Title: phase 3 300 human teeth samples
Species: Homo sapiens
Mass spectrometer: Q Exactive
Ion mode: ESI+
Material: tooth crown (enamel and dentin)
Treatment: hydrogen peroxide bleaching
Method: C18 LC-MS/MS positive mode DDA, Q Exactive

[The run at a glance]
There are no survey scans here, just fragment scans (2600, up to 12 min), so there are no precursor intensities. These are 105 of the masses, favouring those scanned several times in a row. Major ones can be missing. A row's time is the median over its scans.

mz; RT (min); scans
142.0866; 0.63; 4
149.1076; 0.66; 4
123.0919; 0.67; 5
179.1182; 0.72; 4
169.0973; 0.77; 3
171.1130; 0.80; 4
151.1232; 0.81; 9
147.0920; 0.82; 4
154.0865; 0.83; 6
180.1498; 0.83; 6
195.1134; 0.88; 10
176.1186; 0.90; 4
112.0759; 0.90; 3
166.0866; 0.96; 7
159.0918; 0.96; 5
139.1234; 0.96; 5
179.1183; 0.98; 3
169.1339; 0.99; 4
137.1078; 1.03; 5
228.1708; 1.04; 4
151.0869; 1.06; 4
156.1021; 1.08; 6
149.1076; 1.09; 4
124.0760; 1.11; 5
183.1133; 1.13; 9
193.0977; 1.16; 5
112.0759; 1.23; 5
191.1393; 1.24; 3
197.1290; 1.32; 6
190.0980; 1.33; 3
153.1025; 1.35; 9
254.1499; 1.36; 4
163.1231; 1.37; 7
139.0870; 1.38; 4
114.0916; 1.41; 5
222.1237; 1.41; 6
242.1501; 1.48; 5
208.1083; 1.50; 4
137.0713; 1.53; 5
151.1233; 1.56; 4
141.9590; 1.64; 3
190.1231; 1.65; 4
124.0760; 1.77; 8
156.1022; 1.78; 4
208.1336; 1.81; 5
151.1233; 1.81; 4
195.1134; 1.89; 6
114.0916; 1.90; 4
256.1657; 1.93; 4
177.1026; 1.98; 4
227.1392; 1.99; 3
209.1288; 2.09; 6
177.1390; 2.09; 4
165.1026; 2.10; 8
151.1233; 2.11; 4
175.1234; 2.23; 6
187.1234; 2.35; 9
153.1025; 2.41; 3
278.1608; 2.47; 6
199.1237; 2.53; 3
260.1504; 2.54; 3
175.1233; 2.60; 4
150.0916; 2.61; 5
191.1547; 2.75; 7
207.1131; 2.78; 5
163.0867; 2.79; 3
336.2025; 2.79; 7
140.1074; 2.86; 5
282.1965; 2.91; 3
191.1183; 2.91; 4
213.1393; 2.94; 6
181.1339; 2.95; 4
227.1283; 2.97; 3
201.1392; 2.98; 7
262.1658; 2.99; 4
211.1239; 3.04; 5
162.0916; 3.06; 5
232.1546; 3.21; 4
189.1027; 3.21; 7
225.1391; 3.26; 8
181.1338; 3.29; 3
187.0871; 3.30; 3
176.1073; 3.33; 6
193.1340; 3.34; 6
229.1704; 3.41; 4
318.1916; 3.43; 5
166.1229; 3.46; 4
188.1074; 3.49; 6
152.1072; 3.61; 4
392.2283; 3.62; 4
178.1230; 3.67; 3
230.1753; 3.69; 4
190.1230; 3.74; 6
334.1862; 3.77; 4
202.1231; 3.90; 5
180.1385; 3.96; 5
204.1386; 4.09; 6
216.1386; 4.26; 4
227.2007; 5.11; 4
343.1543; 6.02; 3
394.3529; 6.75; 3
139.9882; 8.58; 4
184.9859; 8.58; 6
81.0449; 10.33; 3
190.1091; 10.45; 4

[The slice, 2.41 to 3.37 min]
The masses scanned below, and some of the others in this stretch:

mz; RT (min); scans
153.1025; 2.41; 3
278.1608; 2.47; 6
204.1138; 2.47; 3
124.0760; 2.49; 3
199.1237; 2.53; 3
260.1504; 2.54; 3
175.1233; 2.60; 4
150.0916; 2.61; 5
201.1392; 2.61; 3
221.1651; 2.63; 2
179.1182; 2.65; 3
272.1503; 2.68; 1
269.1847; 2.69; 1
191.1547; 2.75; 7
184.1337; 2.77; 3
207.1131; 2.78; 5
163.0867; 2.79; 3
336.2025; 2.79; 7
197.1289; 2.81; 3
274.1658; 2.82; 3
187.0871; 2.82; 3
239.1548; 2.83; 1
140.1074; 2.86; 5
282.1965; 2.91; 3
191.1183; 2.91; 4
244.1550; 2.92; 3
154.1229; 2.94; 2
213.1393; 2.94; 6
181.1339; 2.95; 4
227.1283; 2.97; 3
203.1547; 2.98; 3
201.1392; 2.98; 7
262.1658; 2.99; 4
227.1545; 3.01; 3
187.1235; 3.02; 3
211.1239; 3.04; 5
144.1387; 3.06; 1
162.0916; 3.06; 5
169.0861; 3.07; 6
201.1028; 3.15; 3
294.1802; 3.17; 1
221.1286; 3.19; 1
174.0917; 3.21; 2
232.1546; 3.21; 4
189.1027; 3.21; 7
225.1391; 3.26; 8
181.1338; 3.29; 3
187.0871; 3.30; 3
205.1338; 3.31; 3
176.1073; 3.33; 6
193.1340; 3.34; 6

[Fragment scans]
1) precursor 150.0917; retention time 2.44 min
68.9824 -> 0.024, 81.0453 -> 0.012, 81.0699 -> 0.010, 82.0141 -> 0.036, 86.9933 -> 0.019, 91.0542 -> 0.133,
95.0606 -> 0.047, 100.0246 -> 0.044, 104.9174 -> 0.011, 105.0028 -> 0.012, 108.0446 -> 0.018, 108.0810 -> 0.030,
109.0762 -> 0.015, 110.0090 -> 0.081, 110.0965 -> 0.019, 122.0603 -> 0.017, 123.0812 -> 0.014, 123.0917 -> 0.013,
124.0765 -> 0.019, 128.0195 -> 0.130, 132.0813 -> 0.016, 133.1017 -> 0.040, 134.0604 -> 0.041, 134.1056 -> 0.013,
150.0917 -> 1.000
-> Ion formula probably C9H12NO+.

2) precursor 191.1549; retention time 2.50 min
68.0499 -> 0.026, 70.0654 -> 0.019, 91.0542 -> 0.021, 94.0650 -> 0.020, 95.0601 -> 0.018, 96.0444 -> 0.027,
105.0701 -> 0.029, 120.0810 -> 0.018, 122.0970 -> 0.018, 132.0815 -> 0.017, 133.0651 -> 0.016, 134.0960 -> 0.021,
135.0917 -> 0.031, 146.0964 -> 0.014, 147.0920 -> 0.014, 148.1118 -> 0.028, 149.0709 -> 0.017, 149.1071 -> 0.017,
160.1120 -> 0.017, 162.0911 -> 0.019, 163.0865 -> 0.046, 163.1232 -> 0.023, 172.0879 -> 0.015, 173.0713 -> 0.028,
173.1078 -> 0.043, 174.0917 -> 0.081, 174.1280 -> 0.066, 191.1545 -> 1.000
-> Ion formula probably C12H19N2+. A better scan would help confirm this. Estimated probability 0.71.
Peaks: 191.1545 precursor; 174.1280 C12H16N+ (NH3 lost); 163.1232 C10H15N2+ (C2H4 lost); 160.1120 C11H14N+ (CH5N lost); 149.1071 C9H13N2+ (C3H6 lost); 148.1118 C10H14N+ (C2H5N lost); 147.0920 C9H11N2+ (C3H8 lost); 146.0964 C10H12N+ (C2H7N lost); 135.0917 C8H11N2+ (C4H8 lost); 134.0960 C9H12N+ (C3H7N lost); 132.0815 C9H10N+ (C3H9N lost); 122.0970 C8H12N+ (C4H7N lost); 120.0810 C8H10N+ (C4H9N lost); 105.0701 C8H9+ (C4H10N2 lost); 95.0601 C5H7N2+ (C7H12 lost); 94.0650 C6H8N+ (C6H11N lost); 91.0542 C7H7+; 70.0654 C4H8N+; 68.0499 C4H6N+

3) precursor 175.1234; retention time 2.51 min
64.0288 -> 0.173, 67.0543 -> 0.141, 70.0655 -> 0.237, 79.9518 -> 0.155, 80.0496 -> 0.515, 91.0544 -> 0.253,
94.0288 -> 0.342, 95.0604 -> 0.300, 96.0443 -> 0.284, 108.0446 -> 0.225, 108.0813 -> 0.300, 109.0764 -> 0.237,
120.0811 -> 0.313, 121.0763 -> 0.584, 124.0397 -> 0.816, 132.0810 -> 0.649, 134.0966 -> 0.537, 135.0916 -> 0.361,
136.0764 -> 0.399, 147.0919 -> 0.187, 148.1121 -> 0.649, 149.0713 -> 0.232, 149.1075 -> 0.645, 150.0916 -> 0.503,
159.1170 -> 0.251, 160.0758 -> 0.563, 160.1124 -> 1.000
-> Ion formula C11H15N2+; adduct and structure open. Estimated probability 0.91.
Peaks: 149.1075 C9H13N2+ (C2H2 lost); 148.1121 C10H14N+ (HCN lost); 147.0919 C9H11N2+ (C2H4 lost); 135.0916 C8H11N2+ (C3H4 lost); 134.0966 C9H12N+ (C2H3N lost); 132.0810 C9H10N+ (C2H5N lost); 121.0763 C7H9N2+ (C4H6 lost); 120.0811 C8H10N+ (C3H5N lost); 109.0764 C6H9N2+ (C5H6 lost); 108.0813 C7H10N+ (C4H5N lost); 95.0604 C5H7N2+ (C6H8 lost); 91.0544 C7H7+ (C4H8N2 lost); 80.0496 C5H6N+ (C6H9N lost); 70.0655 C4H8N+; 67.0543 C5H7+

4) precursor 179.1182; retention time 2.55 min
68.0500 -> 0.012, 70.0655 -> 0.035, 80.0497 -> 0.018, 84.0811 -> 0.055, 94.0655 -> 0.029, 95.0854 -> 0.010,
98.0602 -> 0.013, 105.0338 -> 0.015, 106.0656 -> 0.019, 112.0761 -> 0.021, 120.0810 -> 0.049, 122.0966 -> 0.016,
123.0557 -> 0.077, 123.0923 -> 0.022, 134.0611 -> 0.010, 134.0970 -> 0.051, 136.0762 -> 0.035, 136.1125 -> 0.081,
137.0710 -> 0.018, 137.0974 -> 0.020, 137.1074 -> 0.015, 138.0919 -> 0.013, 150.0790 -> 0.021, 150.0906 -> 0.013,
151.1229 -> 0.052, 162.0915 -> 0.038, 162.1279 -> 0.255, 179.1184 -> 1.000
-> Ion formula C10H15N2O+; adduct and structure open. Estimated probability 0.98.
Peaks: 179.1184 precursor; 162.0915 C10H12NO+ (NH3 lost); 151.1229 C9H15N2+ (CO lost); 138.0919 C8H12NO+ (C2H3N lost); 137.1074 C8H13N2+ (C2H2O lost); 137.0710 C7H9N2O+ (C3H6 lost); 136.1125 C9H14N+ (HNCO lost); 136.0762 C8H10NO+ (C2H5N lost); 134.0970 C9H12N+ (CH3NO lost); 134.0611 C8H8NO+ (C2H7N lost); 123.0923 C7H11N2+ (C3H4O lost); 123.0557 C6H7N2O+ (C4H8 lost); 122.0966 C8H12N+ (C2H3NO lost); 120.0810 C8H10N+ (C2H5NO lost); 112.0761 C6H10NO+ (C4H5N lost); 106.0656 C7H8N+ (C3H7NO lost); 105.0338 C7H5O+ (C3H10N2 lost); 98.0602 C5H8NO+ (C5H7N lost); 94.0655 C6H8N+ (C4H7NO lost); 84.0811 C5H10N+ (C5H5NO lost); 80.0497 C5H6N+ (C5H9NO lost); 70.0655 C4H8N+; 68.0500 C4H6N+

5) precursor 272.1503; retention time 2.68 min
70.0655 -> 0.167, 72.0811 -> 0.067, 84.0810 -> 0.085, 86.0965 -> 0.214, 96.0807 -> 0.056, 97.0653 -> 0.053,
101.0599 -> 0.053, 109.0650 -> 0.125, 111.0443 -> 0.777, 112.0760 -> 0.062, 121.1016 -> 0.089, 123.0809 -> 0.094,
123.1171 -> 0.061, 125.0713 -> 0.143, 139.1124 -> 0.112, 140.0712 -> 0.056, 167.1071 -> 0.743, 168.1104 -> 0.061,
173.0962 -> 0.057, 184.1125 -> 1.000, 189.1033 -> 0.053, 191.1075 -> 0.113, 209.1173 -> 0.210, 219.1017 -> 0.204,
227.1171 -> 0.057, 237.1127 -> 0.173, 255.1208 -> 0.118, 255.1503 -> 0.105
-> Ion formula C13H22NO5+; adduct and structure open. Estimated probability 1.00.
Peaks: 237.1127 C13H17O4+ (H2O + NH3 lost); 219.1017 C13H15O3+ (2 H2O + NH3 lost); 209.1173 C12H17O3+ (CH5NO2 lost); 191.1075 C12H15O2+; 173.0962 C12H13O+; 167.1071 C10H15O2+; 139.1124 C9H15O+; 123.1171 C9H15+; 123.0809 C8H11O+; 121.1016 C9H13+; 111.0443 C6H7O2+; 109.0650 C7H9O+; 101.0599 C5H9O2+; 97.0653 C6H9O+

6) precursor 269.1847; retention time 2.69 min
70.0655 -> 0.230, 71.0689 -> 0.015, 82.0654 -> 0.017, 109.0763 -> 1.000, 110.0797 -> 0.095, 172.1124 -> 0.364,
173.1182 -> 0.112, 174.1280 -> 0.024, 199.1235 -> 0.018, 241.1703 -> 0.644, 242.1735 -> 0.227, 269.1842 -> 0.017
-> Ion formula C17H22N3+; adduct and structure open. The selected precursor is its M+1 isotope peak. Estimated probability 0.95.

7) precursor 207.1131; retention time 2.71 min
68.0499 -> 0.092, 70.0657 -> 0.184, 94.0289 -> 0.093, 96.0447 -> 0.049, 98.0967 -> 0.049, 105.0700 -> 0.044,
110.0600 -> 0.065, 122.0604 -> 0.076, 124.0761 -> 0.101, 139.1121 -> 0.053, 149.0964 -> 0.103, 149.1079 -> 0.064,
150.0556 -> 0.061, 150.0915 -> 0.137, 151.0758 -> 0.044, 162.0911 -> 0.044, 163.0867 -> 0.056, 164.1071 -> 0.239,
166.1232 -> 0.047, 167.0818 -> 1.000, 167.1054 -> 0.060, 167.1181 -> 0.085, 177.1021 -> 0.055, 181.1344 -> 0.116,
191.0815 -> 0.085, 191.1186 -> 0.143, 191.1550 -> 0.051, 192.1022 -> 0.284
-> Ion C11H15N2O2+, likely [M+H]+ of C11H14N2O2; structure open. Estimated probability 0.84.
Peaks: 191.0815 C10H11N2O2+ (CH4 lost); 177.1021 C10H13N2O+ (CH2O lost); 167.0818 C8H11N2O2+ (C3H4 lost); 164.1071 C10H14NO+ (HNCO lost); 163.0867 C9H11N2O+ (C2H4O lost); 162.0911 C10H12NO+ (CH3NO lost); 151.0758 C9H11O2+ (C2H4N2 lost); 150.0915 C9H12NO+ (C2H3NO lost); 150.0556 C8H8NO2+ (C3H7N lost); 149.1079 C9H13N2+ (C2H2O2 lost); 149.0964 C10H13O+ (CH2N2O lost); 139.1121 C9H15O+ (C2N2O lost); 124.0761 C7H10NO+ (C4H5NO lost); 122.0604 C7H8NO+ (C4H7NO lost); 110.0600 C6H8NO+ (C5H7NO lost); 105.0700 C8H9+; 98.0967 C6H12N+; 96.0447 C5H6NO+; 94.0289 C5H4NO+; 70.0657 C4H8N+; 68.0499 C4H6N+

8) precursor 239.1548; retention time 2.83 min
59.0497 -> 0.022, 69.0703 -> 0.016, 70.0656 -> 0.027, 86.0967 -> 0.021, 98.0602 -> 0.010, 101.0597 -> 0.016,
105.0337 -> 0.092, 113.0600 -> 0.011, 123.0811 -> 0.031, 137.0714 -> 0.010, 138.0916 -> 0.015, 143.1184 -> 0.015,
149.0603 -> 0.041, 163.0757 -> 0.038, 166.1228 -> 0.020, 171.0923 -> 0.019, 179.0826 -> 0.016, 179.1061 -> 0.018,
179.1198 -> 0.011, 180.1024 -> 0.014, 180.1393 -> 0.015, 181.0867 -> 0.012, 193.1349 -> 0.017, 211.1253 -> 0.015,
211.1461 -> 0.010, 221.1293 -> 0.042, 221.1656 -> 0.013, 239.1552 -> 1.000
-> Neutral losses: C5H8 to 171.0923. Small ions: 171.0923 C11H11N2+, 86.0967 C5H12N+, 69.0703 C5H9+. Possible markers: 86.0967 (leucine or isoleucine immonium).

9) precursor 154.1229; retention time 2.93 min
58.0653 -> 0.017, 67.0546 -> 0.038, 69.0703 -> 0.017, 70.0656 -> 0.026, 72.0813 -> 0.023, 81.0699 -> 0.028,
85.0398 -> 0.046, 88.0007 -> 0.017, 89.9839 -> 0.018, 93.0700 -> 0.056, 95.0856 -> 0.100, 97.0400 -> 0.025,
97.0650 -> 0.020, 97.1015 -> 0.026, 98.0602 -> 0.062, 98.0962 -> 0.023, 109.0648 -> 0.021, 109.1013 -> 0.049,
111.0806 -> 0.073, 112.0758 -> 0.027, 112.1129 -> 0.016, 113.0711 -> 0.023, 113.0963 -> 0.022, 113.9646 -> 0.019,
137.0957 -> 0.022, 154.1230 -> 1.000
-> Ion C9H16NO+, likely [M+H]+ of C9H15NO; structure open. Estimated probability 0.83.
Peaks: 154.1230 precursor; 137.0957 C9H13O+ (NH3 lost); 113.0963 C7H13O+ (C2H3N lost); 112.1129 C7H14N+ (C2H2O lost); 112.0758 C6H10NO+ (C3H6 lost); 111.0806 C7H11O+ (C2H5N lost); 109.1013 C8H13+ (CH3NO lost); 109.0648 C7H9O+ (C2H7N lost); 98.0962 C6H12N+ (C3H4O lost); 98.0602 C5H8NO+ (C4H8 lost); 97.1015 C7H13+ (C2H3NO lost); 97.0650 C6H9O+ (C3H7N lost); 95.0856 C7H11+ (C2H5NO lost); 93.0700 C7H9+ (C2H7NO lost); 81.0699 C6H9+ (C3H7NO lost); 72.0813 C4H10N+ (C5H6O lost); 70.0656 C4H8N+ (C5H8O lost); 69.0703 C5H9+ (C4H7NO lost); 67.0546 C5H7+ (C4H9NO lost); 58.0653 C3H8N+ (C6H8O lost)

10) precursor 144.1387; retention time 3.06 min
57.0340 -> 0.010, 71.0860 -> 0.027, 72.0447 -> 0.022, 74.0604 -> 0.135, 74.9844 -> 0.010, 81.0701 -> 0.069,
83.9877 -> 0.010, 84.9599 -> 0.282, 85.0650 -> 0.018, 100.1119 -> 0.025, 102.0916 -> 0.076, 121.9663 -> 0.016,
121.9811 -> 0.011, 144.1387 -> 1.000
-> Ion C8H18NO+, likely [M+H]+ of C8H17NO; structure open.

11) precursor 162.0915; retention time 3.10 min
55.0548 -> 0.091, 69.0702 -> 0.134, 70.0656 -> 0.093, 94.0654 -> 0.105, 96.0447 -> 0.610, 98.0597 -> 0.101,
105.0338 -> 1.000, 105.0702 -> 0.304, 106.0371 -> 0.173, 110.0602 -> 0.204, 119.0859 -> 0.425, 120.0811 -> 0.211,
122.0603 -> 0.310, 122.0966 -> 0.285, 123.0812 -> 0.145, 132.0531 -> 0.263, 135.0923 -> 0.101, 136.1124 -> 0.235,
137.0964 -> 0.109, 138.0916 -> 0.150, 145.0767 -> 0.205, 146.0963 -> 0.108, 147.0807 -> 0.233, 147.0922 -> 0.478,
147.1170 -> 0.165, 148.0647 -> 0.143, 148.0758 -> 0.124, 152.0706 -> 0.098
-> Ion C10H12NO+, likely [M+H]+ of C10H11NO; structure open. Estimated probability 0.75.
Peaks: 148.0758 C9H10NO+ (CH2 lost); 123.0812 C8H11O+ (C2HN lost); 122.0603 C7H8NO+ (C3H4 lost); 120.0811 C8H10N+ (C2H2O lost); 119.0859 C9H11+ (HNCO lost); 110.0602 C6H8NO+ (C4H4 lost); 105.0702 C8H9+ (C2H3NO lost); 105.0338 C7H5O+ (C3H7N lost); 98.0597 C5H8NO+ (C5H4 lost); 96.0447 C5H6NO+ (C5H6 lost); 94.0654 C6H8N+ (C4H4O lost); 70.0656 C4H8N+ (C6H4O lost); 69.0702 C5H9+ (C5H3NO lost); 55.0548 C4H7+

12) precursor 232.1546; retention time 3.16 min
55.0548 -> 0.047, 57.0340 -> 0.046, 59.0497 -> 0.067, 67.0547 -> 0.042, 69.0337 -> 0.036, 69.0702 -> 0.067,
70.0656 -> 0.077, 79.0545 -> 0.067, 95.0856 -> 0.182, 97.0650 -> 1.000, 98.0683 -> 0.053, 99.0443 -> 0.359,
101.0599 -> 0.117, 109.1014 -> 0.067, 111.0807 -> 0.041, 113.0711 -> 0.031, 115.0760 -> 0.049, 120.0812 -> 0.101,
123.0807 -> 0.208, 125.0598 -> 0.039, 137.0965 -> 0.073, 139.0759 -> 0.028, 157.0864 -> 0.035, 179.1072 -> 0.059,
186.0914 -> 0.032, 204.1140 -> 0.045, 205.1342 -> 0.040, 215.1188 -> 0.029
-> Ion formula C11H22NO4+; adduct and structure open. Estimated probability 1.00.
Peaks: 179.1072 C11H15O2+ (2 H2O + NH3 lost); 137.0965 C9H13O+; 123.0807 C8H11O+; 115.0760 C6H11O2+; 111.0807 C7H11O+; 109.1014 C8H13+; 101.0599 C5H9O2+; 99.0443 C5H7O2+; 97.0650 C6H9O+; 95.0856 C7H11+; 79.0545 C6H7+; 69.0702 C5H9+; 67.0547 C5H7+; 59.0497 C3H7O+; 57.0340 C3H5O+; 55.0548 C4H7+

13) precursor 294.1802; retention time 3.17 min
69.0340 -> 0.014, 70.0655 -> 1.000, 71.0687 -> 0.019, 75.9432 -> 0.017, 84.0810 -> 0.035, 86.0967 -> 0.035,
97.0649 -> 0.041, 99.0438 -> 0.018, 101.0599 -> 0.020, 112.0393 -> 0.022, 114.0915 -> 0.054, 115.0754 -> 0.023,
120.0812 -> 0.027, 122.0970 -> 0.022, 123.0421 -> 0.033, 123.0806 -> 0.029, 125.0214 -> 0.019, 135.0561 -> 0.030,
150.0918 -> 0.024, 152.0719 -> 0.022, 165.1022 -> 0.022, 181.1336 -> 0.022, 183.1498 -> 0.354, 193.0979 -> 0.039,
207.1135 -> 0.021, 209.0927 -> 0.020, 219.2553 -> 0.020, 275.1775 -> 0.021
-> Small ions: 114.0915 C6H12NO+, 70.0655 C4H8N+. Possible markers: 70.0655 (proline immonium).

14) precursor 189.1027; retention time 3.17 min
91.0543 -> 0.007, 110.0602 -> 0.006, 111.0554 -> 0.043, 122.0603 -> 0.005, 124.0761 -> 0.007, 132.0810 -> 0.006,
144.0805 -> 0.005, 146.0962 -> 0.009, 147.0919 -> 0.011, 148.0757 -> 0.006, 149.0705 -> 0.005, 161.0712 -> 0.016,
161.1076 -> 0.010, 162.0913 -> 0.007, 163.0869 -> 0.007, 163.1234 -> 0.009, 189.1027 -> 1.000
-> Ion formula C11H13N2O+; adduct and structure open. Estimated probability 0.96.
Peaks: 189.1027 precursor; 163.0869 C9H11N2O+ (C2H2 lost); 162.0913 C10H12NO+ (HCN lost); 161.1076 C10H13N2+ (CO lost); 161.0712 C9H9N2O+ (C2H4 lost); 149.0705 C8H9N2O+ (C3H4 lost); 148.0757 C9H10NO+ (C2H3N lost); 147.0919 C9H11N2+ (C2H2O lost); 146.0962 C10H12N+ (HNCO lost); 144.0805 C10H10N+ (CH3NO lost); 132.0810 C9H10N+ (C2H3NO lost); 124.0761 C7H10NO+ (C4H3N lost); 122.0603 C7H8NO+ (C4H5N lost); 111.0554 C5H7N2O+ (C6H6 lost); 110.0602 C6H8NO+ (C5H5N lost); 91.0543 C7H7+ (C4H6N2O lost)

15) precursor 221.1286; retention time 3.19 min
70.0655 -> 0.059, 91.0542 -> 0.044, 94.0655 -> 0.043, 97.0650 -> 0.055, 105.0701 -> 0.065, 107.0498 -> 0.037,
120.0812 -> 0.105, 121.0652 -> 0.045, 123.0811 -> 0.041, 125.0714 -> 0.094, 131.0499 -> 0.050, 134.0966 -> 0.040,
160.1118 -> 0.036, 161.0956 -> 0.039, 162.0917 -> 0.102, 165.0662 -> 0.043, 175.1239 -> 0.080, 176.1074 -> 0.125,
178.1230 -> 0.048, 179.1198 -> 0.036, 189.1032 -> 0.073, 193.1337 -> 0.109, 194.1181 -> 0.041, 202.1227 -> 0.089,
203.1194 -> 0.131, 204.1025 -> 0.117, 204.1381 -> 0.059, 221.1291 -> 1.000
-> Ion formula probably C12H17N2O2+. Estimated probability 0.81.
Peaks: 221.1291 precursor; 204.1025 C12H14NO2+ (NH3 lost); 194.1181 C11H16NO2+ (HCN lost); 193.1337 C11H17N2O+ (CO lost); 189.1032 C11H13N2O+ (CH4O lost); 178.1230 C11H16NO+ (HNCO lost); 176.1074 C11H14NO+ (CH3NO lost); 175.1239 C11H15N2+ (CH2O2 lost); 165.0662 C8H9N2O2+ (C4H8 lost); 162.0917 C10H12NO+ (C2H5NO lost); 161.0956 C11H13O+ (CH4N2O lost); 160.1118 C11H14N+ (CH3NO2 lost); 134.0966 C9H12N+ (C3H5NO2 lost); 131.0499 C9H7O+ (C3H10N2O lost); 125.0714 C6H9N2O+ (C6H8O lost); 123.0811 C8H11O+ (C4H6N2O lost); 121.0652 C8H9O+; 120.0812 C8H10N+; 107.0498 C7H7O+; 105.0701 C8H9+; 97.0650 C6H9O+; 94.0655 C6H8N+; 91.0542 C7H7+; 70.0655 C4H8N+

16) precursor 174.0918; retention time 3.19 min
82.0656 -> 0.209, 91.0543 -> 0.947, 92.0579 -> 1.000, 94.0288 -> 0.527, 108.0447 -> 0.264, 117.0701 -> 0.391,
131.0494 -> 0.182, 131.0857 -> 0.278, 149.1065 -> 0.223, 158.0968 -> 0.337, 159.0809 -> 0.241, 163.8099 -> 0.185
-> Ion formula probably C11H12NO+. Estimated probability 0.84.
Peaks: 131.0857 C10H11+ (HNCO lost); 131.0494 C9H7O+ (C2H5N lost); 117.0701 C9H9+ (C2H3NO lost); 108.0447 C6H6NO+ (C5H6 lost); 94.0288 C5H4NO+ (C6H8 lost); 91.0543 C7H7+ (C4H5NO lost); 82.0656 C5H8N+ (C6H4O lost)

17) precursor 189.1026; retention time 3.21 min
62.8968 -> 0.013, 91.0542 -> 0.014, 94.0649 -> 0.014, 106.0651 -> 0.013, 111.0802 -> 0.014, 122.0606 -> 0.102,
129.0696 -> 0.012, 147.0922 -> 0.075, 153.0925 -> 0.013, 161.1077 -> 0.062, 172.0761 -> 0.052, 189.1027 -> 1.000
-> Ion formula C11H13N2O+; adduct and structure open. Estimated probability 0.95.
Peaks: 189.1027 precursor; 172.0761 C11H10NO+ (NH3 lost); 161.1077 C10H13N2+ (CO lost); 147.0922 C9H11N2+ (C2H2O lost); 129.0696 C10H9+ (CH4N2O lost); 122.0606 C7H8NO+ (C4H5N lost); 111.0802 C7H11O+ (C4H2N2 lost); 106.0651 C7H8N+ (C4H5NO lost); 94.0649 C6H8N+ (C5H5NO lost); 91.0542 C7H7+ (C4H6N2O lost)

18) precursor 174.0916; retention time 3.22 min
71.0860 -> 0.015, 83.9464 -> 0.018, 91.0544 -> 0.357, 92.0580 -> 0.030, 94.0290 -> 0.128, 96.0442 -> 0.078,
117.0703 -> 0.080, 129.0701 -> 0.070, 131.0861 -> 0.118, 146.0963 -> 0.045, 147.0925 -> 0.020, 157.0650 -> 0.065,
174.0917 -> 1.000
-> Ion formula C11H12NO+; adduct and structure open. Estimated probability 1.00.
Peaks: 174.0917 precursor; 157.0650 C11H9O+ (NH3 lost); 146.0963 C10H12N+ (CO lost); 131.0861 C10H11+ (HNCO lost); 129.0701 C10H9+ (CH3NO lost); 117.0703 C9H9+ (C2H3NO lost); 96.0442 C5H6NO+ (C6H6 lost); 94.0290 C5H4NO+ (C6H8 lost); 91.0544 C7H7+ (C4H5NO lost)

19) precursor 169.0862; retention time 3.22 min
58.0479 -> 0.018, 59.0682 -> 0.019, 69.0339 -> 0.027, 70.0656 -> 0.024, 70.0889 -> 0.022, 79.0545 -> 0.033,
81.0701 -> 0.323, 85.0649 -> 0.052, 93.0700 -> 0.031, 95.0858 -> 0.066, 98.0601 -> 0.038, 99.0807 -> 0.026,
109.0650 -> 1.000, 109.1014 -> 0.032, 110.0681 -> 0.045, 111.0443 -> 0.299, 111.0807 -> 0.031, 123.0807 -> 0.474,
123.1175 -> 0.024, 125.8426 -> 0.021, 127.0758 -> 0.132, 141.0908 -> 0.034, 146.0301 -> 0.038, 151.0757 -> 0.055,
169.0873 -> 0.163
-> Ion formula C9H13O3+; adduct and structure open. Estimated probability 1.00.
Peaks: 169.0873 precursor; 151.0757 C9H11O2+ (H2O lost); 127.0758 C7H11O2+ (C2H2O lost); 123.0807 C8H11O+ (CH2O2 lost); 111.0443 C6H7O2+ (C3H6O lost); 109.0650 C7H9O+ (C2H4O2 lost); 95.0858 C7H11+ (C2H2O3 lost); 85.0649 C5H9O+ (C4H4O2 lost); 81.0701 C6H9+ (C3H4O3 lost)

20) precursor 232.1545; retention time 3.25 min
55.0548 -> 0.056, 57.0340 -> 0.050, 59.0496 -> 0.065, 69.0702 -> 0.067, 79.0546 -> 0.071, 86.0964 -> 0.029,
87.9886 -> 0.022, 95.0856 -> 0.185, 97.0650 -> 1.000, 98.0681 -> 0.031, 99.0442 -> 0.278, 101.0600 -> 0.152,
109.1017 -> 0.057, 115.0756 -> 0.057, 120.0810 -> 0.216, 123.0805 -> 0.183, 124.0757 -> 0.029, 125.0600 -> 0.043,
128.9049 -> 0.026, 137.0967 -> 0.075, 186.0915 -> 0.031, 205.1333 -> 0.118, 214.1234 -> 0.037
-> Ion formula C11H22NO4+; adduct and structure open. Estimated probability 1.00.
Peaks: 137.0967 C9H13O+; 125.0600 C7H9O2+; 123.0805 C8H11O+; 115.0756 C6H11O2+; 109.1017 C8H13+; 101.0600 C5H9O2+; 99.0442 C5H7O2+; 97.0650 C6H9O+; 95.0856 C7H11+; 79.0546 C6H7+; 69.0702 C5H9+; 59.0496 C3H7O+; 57.0340 C3H5O+; 55.0548 C4H7+

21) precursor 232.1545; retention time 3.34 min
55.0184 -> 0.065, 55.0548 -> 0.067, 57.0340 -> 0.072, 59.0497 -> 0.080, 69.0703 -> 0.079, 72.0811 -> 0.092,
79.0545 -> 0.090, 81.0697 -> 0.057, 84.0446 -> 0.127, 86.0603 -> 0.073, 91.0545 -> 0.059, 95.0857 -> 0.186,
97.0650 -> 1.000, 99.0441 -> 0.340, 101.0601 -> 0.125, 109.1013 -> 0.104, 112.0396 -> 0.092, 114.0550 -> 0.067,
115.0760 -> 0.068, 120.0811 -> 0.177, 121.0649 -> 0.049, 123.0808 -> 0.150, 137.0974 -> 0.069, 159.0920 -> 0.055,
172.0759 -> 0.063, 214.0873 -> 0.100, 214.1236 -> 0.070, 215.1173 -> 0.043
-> Ion C11H22NO4+, likely [M+NH4]+ of C11H18O4; structure open. Estimated probability 0.95.
Peaks: 123.0808 C8H11O+; 121.0649 C8H9O+; 115.0760 C6H11O2+; 109.1013 C8H13+; 101.0601 C5H9O2+; 99.0441 C5H7O2+; 97.0650 C6H9O+; 95.0857 C7H11+; 91.0545 C7H7+; 81.0697 C6H9+; 79.0545 C6H7+; 69.0703 C5H9+; 59.0497 C3H7O+; 57.0340 C3H5O+; 55.0548 C4H7+; 55.0184 C3H3O+

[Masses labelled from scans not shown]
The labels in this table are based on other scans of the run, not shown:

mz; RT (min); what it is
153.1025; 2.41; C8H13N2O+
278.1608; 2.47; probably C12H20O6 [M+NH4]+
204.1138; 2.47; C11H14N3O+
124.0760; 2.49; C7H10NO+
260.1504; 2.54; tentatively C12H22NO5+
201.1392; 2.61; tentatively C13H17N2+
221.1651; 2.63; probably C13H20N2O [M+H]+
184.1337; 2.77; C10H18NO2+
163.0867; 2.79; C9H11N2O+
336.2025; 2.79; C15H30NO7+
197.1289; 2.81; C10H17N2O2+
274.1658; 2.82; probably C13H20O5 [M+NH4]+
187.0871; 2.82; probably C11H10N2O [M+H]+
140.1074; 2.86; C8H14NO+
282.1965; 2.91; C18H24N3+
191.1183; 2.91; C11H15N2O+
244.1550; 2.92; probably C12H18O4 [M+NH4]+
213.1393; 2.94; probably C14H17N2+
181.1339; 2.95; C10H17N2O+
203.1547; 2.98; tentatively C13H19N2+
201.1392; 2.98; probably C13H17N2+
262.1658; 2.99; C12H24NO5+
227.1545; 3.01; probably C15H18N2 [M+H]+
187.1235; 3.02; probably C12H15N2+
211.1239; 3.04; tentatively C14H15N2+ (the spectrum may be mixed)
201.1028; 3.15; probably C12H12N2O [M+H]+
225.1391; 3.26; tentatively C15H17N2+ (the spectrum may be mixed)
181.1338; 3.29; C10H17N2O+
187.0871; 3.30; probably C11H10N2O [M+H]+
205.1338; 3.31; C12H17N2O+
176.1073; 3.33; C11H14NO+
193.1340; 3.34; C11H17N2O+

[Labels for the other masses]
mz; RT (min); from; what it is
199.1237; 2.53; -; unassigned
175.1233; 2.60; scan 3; C11H15N2+
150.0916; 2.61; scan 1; tentatively C9H12NO+
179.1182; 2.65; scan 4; C10H15N2O+
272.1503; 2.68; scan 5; C13H22NO5+
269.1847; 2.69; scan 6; perhaps an isotope peak of C17H22N3+
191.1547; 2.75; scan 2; tentatively C12H19N2+
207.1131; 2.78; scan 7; probably C11H14N2O2 [M+H]+
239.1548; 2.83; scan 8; unassigned
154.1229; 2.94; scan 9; probably C9H15NO [M+H]+
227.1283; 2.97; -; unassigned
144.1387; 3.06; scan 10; probably C8H17NO [M+H]+
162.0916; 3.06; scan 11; probably C10H11NO [M+H]+
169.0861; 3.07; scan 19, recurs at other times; C9H13O3+ (perhaps background, or a peak's tail)
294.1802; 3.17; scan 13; unassigned
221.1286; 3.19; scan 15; tentatively C12H17N2O2+
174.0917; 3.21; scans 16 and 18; tentatively C11H12NO+
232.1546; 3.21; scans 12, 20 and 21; probably C11H18O4 [M+NH4]+
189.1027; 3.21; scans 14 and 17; C11H13N2O+